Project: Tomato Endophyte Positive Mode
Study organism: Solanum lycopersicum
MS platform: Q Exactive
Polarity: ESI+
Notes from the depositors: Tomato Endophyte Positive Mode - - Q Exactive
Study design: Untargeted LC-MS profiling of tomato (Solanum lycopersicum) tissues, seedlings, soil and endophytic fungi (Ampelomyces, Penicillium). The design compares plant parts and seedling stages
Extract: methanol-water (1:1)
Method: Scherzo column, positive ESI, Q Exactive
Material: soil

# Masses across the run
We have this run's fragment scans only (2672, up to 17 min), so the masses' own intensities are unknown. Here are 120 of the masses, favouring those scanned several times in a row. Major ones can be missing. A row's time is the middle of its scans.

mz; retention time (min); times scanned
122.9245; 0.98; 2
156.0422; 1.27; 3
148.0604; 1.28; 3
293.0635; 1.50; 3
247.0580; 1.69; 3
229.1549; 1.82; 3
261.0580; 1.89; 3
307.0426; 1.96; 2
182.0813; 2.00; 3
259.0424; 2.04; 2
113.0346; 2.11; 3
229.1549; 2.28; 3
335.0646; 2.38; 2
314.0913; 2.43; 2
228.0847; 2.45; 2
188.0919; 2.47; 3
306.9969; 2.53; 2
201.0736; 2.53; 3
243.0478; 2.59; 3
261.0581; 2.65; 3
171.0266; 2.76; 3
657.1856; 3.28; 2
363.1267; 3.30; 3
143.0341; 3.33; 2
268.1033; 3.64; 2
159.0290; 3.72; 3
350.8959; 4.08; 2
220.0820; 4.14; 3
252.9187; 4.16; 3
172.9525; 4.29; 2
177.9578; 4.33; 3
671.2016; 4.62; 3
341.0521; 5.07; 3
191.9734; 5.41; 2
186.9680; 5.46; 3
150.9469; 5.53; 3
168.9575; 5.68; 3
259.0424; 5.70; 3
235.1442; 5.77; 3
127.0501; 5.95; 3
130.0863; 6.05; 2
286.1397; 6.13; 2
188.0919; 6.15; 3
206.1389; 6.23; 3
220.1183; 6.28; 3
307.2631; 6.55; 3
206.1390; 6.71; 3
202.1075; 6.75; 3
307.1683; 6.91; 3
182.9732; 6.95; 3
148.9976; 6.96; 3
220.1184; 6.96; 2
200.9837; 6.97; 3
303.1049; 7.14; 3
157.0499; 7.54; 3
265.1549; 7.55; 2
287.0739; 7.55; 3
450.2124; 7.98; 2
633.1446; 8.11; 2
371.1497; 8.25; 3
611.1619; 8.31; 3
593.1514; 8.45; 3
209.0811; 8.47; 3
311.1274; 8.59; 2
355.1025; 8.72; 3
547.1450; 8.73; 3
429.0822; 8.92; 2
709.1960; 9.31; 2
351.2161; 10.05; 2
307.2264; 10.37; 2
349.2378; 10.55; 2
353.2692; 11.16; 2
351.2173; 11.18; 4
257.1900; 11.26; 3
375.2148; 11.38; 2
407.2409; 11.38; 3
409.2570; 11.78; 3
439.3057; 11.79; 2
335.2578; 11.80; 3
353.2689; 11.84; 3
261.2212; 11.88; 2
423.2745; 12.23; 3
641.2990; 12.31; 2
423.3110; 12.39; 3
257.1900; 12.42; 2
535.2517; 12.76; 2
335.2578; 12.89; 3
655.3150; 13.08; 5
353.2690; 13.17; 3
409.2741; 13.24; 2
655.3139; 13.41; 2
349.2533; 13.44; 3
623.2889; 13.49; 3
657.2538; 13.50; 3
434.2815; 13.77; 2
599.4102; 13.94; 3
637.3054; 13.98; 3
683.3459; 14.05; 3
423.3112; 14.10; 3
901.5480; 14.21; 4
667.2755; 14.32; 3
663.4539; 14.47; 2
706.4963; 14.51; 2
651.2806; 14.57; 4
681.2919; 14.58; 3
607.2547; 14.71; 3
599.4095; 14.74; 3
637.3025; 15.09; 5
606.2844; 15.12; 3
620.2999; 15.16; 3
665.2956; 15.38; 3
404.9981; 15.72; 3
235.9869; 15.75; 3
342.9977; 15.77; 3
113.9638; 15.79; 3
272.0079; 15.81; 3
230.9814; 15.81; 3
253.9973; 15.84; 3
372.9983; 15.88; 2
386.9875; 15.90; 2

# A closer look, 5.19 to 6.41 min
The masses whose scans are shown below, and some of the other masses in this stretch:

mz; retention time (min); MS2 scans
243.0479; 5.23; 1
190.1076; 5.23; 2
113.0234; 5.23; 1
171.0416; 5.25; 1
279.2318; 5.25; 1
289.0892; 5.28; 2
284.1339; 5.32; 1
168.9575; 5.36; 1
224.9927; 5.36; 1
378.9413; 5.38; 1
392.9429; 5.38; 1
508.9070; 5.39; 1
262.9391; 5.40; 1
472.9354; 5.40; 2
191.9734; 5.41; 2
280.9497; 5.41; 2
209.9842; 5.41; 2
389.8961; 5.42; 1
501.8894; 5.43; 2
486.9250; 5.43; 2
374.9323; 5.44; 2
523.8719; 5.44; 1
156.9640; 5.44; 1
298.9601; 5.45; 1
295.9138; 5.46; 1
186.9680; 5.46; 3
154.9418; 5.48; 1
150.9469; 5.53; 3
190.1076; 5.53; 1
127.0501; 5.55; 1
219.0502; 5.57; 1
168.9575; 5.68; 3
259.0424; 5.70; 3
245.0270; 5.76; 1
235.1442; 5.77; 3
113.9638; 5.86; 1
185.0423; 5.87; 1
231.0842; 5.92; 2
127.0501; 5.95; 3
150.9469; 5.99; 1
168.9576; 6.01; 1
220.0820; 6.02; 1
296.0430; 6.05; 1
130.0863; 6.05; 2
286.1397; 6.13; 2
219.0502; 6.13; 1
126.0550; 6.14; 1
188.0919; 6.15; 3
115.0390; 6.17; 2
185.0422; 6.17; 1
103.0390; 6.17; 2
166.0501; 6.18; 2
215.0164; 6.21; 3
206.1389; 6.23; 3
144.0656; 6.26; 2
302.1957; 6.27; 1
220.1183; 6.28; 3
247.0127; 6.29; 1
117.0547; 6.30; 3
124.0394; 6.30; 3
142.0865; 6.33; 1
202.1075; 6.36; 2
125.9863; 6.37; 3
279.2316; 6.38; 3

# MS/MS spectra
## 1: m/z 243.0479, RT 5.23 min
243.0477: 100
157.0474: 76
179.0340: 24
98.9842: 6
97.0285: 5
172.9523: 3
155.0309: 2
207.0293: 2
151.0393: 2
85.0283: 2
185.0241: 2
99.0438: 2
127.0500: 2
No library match. No confident formula. Precursor loses C3H2O3 to 157.0474. Small ions: 97.0285 C5H5O2+.

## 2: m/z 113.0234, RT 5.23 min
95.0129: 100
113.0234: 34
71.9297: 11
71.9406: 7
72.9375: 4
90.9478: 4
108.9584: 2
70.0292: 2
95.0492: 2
[M+H]+ of C5H4O3; a weak lead is 2-Furoic acid, O=C(O)c1ccco1 or something close to it. Confidence 0.53. Likely class: Furans.
Candidates for C5H4O3 [M+H]+, with the chance of each: 2-Furoic acid, O=C(O)c1ccco1, p=42%; 3-Furoic acid, O=C(O)c1ccoc1, p=3%; not listed, p=55%
Assigned peaks: m/z 113.0234 precursor; m/z 95.0129 C5H3O2+ (H2O lost)

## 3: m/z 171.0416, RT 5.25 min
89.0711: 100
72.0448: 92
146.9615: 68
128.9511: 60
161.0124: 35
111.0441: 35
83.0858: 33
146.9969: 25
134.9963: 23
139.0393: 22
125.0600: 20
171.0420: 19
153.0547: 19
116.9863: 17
The ion is C9H8NaO2+. This ion alone may not settle the call. Much of the strong signal is not assigned to this ion.

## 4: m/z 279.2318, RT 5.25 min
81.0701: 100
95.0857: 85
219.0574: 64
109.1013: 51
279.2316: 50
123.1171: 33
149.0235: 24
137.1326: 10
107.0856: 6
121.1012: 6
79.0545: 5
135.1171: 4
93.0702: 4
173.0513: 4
The ion is C18H31O2+. Confidence 1.00. Likely class: Fatty Acyls.
Assigned peaks: m/z 279.2316 precursor; m/z 137.1326 C10H17+; m/z 135.1171 C10H15+; m/z 123.1171 C9H15+; m/z 121.1012 C9H13+; m/z 109.1013 C8H13+; m/z 107.0856 C8H11+; m/z 95.0857 C7H11+; m/z 93.0702 C7H9+; m/z 81.0701 C6H9+; m/z 79.0545 C6H7+

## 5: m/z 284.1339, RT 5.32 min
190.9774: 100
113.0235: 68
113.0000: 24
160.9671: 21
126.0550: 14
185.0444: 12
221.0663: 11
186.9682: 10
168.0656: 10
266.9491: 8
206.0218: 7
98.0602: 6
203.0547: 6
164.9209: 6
Best ion formula, uncertain: C10H22NO8+. This ion alone may not settle the call. Much of the strong signal is not assigned to this ion.

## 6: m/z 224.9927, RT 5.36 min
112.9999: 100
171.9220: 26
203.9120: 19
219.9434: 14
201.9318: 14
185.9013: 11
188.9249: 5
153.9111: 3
Reads as inorganic or metal-containing ion. Confidence 0.80.

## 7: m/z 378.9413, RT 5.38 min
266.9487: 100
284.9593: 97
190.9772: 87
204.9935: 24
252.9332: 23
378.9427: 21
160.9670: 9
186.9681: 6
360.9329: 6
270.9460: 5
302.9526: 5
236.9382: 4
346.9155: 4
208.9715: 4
Reads as inorganic or metal-containing ion. Confidence 0.80.

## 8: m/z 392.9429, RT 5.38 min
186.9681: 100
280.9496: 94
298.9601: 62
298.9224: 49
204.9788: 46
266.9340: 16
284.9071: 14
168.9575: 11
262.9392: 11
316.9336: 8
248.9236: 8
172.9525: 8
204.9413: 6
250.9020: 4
Reads as inorganic or metal-containing ion. Confidence 0.80.

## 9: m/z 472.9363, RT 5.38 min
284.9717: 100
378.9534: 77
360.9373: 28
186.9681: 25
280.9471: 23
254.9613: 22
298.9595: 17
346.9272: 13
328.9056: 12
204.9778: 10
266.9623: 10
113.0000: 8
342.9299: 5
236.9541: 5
Reads as inorganic or metal-containing ion. Confidence 0.80.

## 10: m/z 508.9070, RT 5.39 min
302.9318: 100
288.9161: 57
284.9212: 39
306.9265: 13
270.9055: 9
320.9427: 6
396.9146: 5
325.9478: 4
Reads as inorganic or metal-containing ion. Confidence 0.80.

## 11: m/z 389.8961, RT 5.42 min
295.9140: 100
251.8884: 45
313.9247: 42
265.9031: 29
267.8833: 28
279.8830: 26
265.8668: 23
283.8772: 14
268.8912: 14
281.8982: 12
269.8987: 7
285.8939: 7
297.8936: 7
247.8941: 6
Reads as inorganic or metal-containing ion. Confidence 0.80.

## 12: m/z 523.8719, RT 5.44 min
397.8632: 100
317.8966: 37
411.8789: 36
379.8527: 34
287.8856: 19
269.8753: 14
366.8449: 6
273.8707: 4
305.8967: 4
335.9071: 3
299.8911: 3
Reads as inorganic or metal-containing ion. Confidence 0.80.

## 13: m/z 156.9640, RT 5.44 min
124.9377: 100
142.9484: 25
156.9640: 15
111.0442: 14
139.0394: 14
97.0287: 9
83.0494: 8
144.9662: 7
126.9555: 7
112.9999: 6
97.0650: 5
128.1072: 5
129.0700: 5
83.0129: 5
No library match. No confident formula. Precursor loses CH4O to 124.9377.

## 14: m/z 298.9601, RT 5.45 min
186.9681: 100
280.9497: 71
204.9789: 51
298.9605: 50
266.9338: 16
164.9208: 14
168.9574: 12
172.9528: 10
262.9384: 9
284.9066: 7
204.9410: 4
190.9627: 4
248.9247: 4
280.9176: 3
Reads as inorganic or metal-containing ion. Confidence 0.80.

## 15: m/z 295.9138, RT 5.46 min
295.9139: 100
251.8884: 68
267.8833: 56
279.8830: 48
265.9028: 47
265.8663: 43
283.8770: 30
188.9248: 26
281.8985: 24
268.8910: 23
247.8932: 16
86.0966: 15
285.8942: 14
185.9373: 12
Reads as inorganic or metal-containing ion. Confidence 0.80.

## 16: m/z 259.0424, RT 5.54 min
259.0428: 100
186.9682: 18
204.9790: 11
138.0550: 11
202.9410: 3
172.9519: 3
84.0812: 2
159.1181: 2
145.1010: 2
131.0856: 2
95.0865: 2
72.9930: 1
Reads as inorganic or metal-containing ion. Confidence 0.80.

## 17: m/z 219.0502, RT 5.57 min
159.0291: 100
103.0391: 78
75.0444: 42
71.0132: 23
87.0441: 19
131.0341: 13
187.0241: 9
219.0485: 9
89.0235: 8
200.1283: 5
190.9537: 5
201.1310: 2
C8H11O7+; most likely C8H10O7 as [M+H]+. No structure assigned. Confidence 0.76.
Assigned peaks: m/z 219.0485 precursor; m/z 187.0241 C7H7O6+ (CH4O lost); m/z 159.0291 C6H7O5+ (C2H4O2 lost); m/z 131.0341 C5H7O4+ (C3H4O3 lost); m/z 103.0391 C4H7O3+; m/z 89.0235 C3H5O3+; m/z 87.0441 C4H7O2+; m/z 75.0444 C3H7O2+; m/z 71.0132 C3H3O2+

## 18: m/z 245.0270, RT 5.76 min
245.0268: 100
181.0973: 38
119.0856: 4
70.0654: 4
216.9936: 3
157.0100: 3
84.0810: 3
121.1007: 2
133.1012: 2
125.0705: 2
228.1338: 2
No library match. No confident formula.

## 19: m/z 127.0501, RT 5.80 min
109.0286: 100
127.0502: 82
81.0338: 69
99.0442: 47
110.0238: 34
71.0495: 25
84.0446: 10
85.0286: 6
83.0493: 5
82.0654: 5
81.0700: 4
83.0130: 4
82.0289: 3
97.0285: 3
The ion is C5H7N2O2+.

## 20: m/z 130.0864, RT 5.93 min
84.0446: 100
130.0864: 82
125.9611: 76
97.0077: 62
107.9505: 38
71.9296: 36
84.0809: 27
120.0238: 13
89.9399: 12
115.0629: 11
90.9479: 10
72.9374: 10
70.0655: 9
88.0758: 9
C6H12NO2+; most likely C6H11NO2 as [M+H]+. No structure assigned. Much of the strong signal is not assigned to this ion.

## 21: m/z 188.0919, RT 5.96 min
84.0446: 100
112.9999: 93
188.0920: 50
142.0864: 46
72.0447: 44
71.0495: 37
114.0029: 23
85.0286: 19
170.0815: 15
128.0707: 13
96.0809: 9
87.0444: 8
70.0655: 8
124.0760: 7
C8H14NO4+; most likely C8H13NO4 as [M+H]+. No structure assigned. A better scan would help confirm this. Confidence 0.70.
Assigned peaks: m/z 188.0920 precursor; m/z 170.0815 C8H12NO3+ (H2O lost); m/z 142.0864 C7H12NO2+ (CH2O2 lost); m/z 128.0707 C6H10NO2+ (C2H4O2 lost); m/z 124.0760 C7H10NO+ (CH2O2 + H2O lost); m/z 96.0809 C6H10N+ (C2H4O4 lost); m/z 87.0444 C4H7O2+; m/z 85.0286 C4H5O2+; m/z 84.0446 C4H6NO+; m/z 72.0447 C3H6NO+; m/z 71.0495 C4H7O+; m/z 70.0655 C4H8N+

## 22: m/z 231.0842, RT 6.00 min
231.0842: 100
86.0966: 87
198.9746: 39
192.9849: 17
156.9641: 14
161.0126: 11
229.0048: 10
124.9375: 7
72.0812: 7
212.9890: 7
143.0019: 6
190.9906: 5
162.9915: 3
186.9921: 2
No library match. No confident formula. Small ions: 72.0812 C4H10N+.

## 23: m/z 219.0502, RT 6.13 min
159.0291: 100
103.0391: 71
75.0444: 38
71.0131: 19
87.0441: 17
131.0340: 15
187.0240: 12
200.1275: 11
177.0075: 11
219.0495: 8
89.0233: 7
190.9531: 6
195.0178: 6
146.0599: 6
C8H11O7+; most likely C8H10O7 as [M+H]+. No structure assigned. Confidence 0.74.
Assigned peaks: m/z 219.0495 precursor; m/z 187.0240 C7H7O6+ (CH4O lost); m/z 159.0291 C6H7O5+ (C2H4O2 lost); m/z 131.0340 C5H7O4+ (C3H4O3 lost); m/z 103.0391 C4H7O3+; m/z 89.0233 C3H5O3+; m/z 87.0441 C4H7O2+; m/z 75.0444 C3H7O2+; m/z 71.0131 C3H3O2+

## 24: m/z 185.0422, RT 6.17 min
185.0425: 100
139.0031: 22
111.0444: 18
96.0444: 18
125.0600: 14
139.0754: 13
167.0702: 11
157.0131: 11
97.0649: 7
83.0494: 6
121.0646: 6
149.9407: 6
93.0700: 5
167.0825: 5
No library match. No confident formula. Small ions: 83.0494 C5H7O+.

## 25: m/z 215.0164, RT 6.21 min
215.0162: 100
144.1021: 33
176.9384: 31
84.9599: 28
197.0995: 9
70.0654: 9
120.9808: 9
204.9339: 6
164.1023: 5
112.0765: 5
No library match. No confident formula.

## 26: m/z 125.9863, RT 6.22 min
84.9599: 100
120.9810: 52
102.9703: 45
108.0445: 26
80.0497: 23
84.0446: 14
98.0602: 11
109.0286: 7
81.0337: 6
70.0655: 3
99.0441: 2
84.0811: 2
Reads as calcium adduct ion (CaC3H4NO2+). Confidence 0.65.

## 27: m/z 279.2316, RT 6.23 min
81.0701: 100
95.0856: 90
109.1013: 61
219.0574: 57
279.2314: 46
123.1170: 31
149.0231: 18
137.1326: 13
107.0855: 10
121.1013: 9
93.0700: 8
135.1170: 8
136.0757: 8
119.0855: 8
The ion is C18H31O2+. Confidence 1.00. Likely class: Fatty Acyls.
Assigned peaks: m/z 279.2314 precursor; m/z 137.1326 C10H17+; m/z 135.1170 C10H15+; m/z 123.1170 C9H15+; m/z 121.1013 C9H13+; m/z 119.0855 C9H11+; m/z 109.1013 C8H13+; m/z 107.0855 C8H11+; m/z 95.0856 C7H11+; m/z 93.0700 C7H9+; m/z 81.0701 C6H9+

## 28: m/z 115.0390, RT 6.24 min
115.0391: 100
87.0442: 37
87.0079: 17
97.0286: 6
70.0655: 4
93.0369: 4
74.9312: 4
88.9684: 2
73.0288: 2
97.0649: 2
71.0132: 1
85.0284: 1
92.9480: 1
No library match. No confident formula. Precursor loses H2O to 97.0286, CO to 87.0442, C2H4 to 87.0079. Small ions: 97.0286 C5H5O2+, 87.0442 C4H7O2+, 87.0079 C3H3O3+, 73.0288 C3H5O2+.

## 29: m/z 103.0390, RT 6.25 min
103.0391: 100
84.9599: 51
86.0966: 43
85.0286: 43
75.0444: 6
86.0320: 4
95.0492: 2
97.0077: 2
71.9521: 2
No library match. No confident formula. Precursor loses H2O to 85.0286, CO to 75.0444. Small ions: 85.0286 C4H5O2+, 75.0444 C3H7O2+.

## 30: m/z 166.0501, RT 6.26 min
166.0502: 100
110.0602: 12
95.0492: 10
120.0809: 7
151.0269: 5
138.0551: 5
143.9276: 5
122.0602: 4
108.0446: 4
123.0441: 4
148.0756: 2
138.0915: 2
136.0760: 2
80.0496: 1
C8H8NO3+; most likely C8H7NO3 as [M+H]+. No structure assigned. Confidence 0.86.
Candidates for C8H7NO3 [M+H]+, with the chance of each: Coixol, COc1ccc2nc(O)oc2c1, p=45%; 5-methoxy-3H-1,3-benzoxazol-2-one, COc1ccc2oc(=O)[nH]c2c1, p=11%; not listed, p=44%
Assigned peaks: m/z 166.0502 precursor; m/z 151.0269 C7H5NO3+•; m/z 138.0551 C7H8NO2+ (CO lost); m/z 123.0441 C7H7O2+ (HNCO lost); m/z 122.0602 C7H8NO+ (CO2 lost); m/z 110.0602 C6H8NO+ (C2O2 lost); m/z 108.0446 C6H6NO+ (C2H2O2 lost); m/z 95.0492 C6H7O+ (C2HNO2 lost); m/z 80.0496 C5H6N+ (C3H2O3 lost)

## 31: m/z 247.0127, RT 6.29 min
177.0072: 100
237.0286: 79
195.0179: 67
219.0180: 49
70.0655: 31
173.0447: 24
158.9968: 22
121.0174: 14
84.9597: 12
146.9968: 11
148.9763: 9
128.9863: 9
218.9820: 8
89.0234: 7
Reads as calcium adduct ion (CaC7H11O7+). Confidence 0.94.

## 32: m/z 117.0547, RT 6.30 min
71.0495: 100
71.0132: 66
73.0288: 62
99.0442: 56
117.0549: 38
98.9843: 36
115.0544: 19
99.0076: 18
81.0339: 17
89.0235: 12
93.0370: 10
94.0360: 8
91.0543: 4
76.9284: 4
C5H9O3+; most likely C5H8O3 as [M+H]+. No structure assigned. Confidence 0.82.
Candidates for C5H8O3 [M+H]+, with the chance of each: 1,5-dihydroxypent-1-en-3-one, O=C(C=CO)CCO, p=10%; not listed, p=90%
Assigned peaks: m/z 117.0549 precursor; m/z 99.0442 C5H7O2+ (H2O lost); m/z 89.0235 C3H5O3+ (C2H4 lost); m/z 81.0339 C5H5O+ (2 H2O lost); m/z 73.0288 C3H5O2+ (C2H4O lost); m/z 71.0495 C4H7O+ (CH2O2 lost); m/z 71.0132 C3H3O2+ (C2H6O lost)

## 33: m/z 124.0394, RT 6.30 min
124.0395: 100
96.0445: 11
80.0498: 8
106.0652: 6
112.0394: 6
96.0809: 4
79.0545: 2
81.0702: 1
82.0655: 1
C6H6NO2+; most likely C6H5NO2 as [M+H]+. No structure assigned. Confidence 0.76.
Assigned peaks: m/z 124.0395 precursor; m/z 96.0445 C5H6NO+ (CO lost); m/z 80.0498 C5H6N+ (CO2 lost)

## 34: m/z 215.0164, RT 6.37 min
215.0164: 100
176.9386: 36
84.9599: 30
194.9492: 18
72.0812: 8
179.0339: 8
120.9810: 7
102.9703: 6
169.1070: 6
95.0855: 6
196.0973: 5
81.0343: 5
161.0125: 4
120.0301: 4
Reads as inorganic or metal-containing ion. Confidence 0.80.

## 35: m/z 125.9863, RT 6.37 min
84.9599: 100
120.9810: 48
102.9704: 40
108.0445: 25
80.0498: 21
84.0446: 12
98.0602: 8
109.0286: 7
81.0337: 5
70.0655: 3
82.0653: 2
Reads as calcium adduct ion (CaC3H4NO2+). Confidence 0.65.

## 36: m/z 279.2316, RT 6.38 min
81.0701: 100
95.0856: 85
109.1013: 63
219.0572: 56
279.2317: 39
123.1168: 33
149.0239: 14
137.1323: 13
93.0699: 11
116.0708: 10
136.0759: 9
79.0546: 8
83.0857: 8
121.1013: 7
The ion is C18H31O2+. Confidence 1.00. Likely class: Fatty Acyls.
Assigned peaks: m/z 279.2317 precursor; m/z 137.1323 C10H17+; m/z 123.1168 C9H15+; m/z 121.1013 C9H13+; m/z 109.1013 C8H13+; m/z 95.0856 C7H11+; m/z 93.0699 C7H9+; m/z 83.0857 C6H11+; m/z 81.0701 C6H9+; m/z 79.0546 C6H7+

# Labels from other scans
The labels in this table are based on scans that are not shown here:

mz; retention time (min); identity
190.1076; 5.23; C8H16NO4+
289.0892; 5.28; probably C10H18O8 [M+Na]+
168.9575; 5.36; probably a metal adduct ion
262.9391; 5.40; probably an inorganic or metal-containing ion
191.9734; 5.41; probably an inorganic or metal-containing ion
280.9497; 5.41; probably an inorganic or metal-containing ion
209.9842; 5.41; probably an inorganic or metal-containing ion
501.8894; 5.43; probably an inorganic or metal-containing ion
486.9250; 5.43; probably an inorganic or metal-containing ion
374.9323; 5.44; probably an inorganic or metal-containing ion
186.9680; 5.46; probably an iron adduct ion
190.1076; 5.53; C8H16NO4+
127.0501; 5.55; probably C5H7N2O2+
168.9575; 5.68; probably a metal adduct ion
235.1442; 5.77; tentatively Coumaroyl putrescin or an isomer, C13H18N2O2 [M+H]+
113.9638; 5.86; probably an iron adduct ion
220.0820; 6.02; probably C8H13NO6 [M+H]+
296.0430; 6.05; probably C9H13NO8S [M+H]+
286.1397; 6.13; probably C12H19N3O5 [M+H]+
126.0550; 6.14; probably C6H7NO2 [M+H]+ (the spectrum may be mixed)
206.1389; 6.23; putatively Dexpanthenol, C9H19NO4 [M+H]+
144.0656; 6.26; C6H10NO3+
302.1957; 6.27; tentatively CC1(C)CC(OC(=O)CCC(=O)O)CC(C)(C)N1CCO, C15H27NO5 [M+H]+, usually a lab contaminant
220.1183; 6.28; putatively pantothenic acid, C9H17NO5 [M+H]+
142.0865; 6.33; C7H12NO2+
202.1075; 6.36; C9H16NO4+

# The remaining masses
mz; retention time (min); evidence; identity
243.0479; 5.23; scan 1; not assigned
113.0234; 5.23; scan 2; tentatively 2-Furoic acid or an isomer, C5H4O3 [M+H]+
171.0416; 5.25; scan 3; probably C9H8NaO2+ (the spectrum may be mixed)
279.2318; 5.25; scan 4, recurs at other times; C18H31O2+ (perhaps background, or a peak's tail)
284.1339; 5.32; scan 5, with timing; probably [M+NH4]+ of the molecule that gives 289.0892 (C10H18O8)
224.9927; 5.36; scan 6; probably an inorganic or metal-containing ion
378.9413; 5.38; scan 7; probably an inorganic or metal-containing ion
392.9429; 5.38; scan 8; probably an inorganic or metal-containing ion
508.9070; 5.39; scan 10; probably an inorganic or metal-containing ion
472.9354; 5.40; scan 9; probably an inorganic or metal-containing ion
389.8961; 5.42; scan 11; probably an inorganic or metal-containing ion
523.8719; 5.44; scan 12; probably an inorganic or metal-containing ion
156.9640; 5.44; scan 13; not assigned
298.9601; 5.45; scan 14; probably an inorganic or metal-containing ion
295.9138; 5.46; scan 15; probably an inorganic or metal-containing ion
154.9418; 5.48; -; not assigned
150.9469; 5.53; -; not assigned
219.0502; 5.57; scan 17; probably C8H10O7 [M+H]+
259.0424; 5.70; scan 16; probably an inorganic or metal-containing ion
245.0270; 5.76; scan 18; not assigned
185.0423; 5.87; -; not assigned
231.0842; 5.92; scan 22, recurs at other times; not assigned (perhaps background, or a peak's tail)
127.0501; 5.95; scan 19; probably C5H7N2O2+
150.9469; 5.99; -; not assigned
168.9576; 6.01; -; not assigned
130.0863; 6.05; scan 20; probably C6H11NO2 [M+H]+ (the spectrum may be mixed)
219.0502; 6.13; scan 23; probably C8H10O7 [M+H]+
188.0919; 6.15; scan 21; probably C8H13NO4 [M+H]+
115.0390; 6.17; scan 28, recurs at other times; not assigned (perhaps background, or a peak's tail)
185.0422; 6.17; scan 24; not assigned
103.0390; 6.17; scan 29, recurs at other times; not assigned (perhaps background, or a peak's tail)
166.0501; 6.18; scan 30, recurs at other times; probably C8H7NO3 [M+H]+ (perhaps background, or a peak's tail)
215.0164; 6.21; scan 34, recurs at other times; probably an inorganic or metal-containing ion (perhaps background, or a peak's tail)
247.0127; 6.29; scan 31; probably a calcium adduct ion
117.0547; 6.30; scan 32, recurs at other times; probably C5H8O3 [M+H]+ (perhaps background, or a peak's tail)
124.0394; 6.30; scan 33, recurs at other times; probably C6H5NO2 [M+H]+ (perhaps background, or a peak's tail)
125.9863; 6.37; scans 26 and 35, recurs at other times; probably a calcium adduct ion (perhaps background, or a peak's tail)
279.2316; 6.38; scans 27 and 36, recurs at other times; C18H31O2+ (perhaps background, or a peak's tail)

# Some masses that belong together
- At 5.28 min, 2 masses probably come from one molecule, C10H18O8: 289.0892 [M+Na]+ and 284.1339 [M+NH4]+.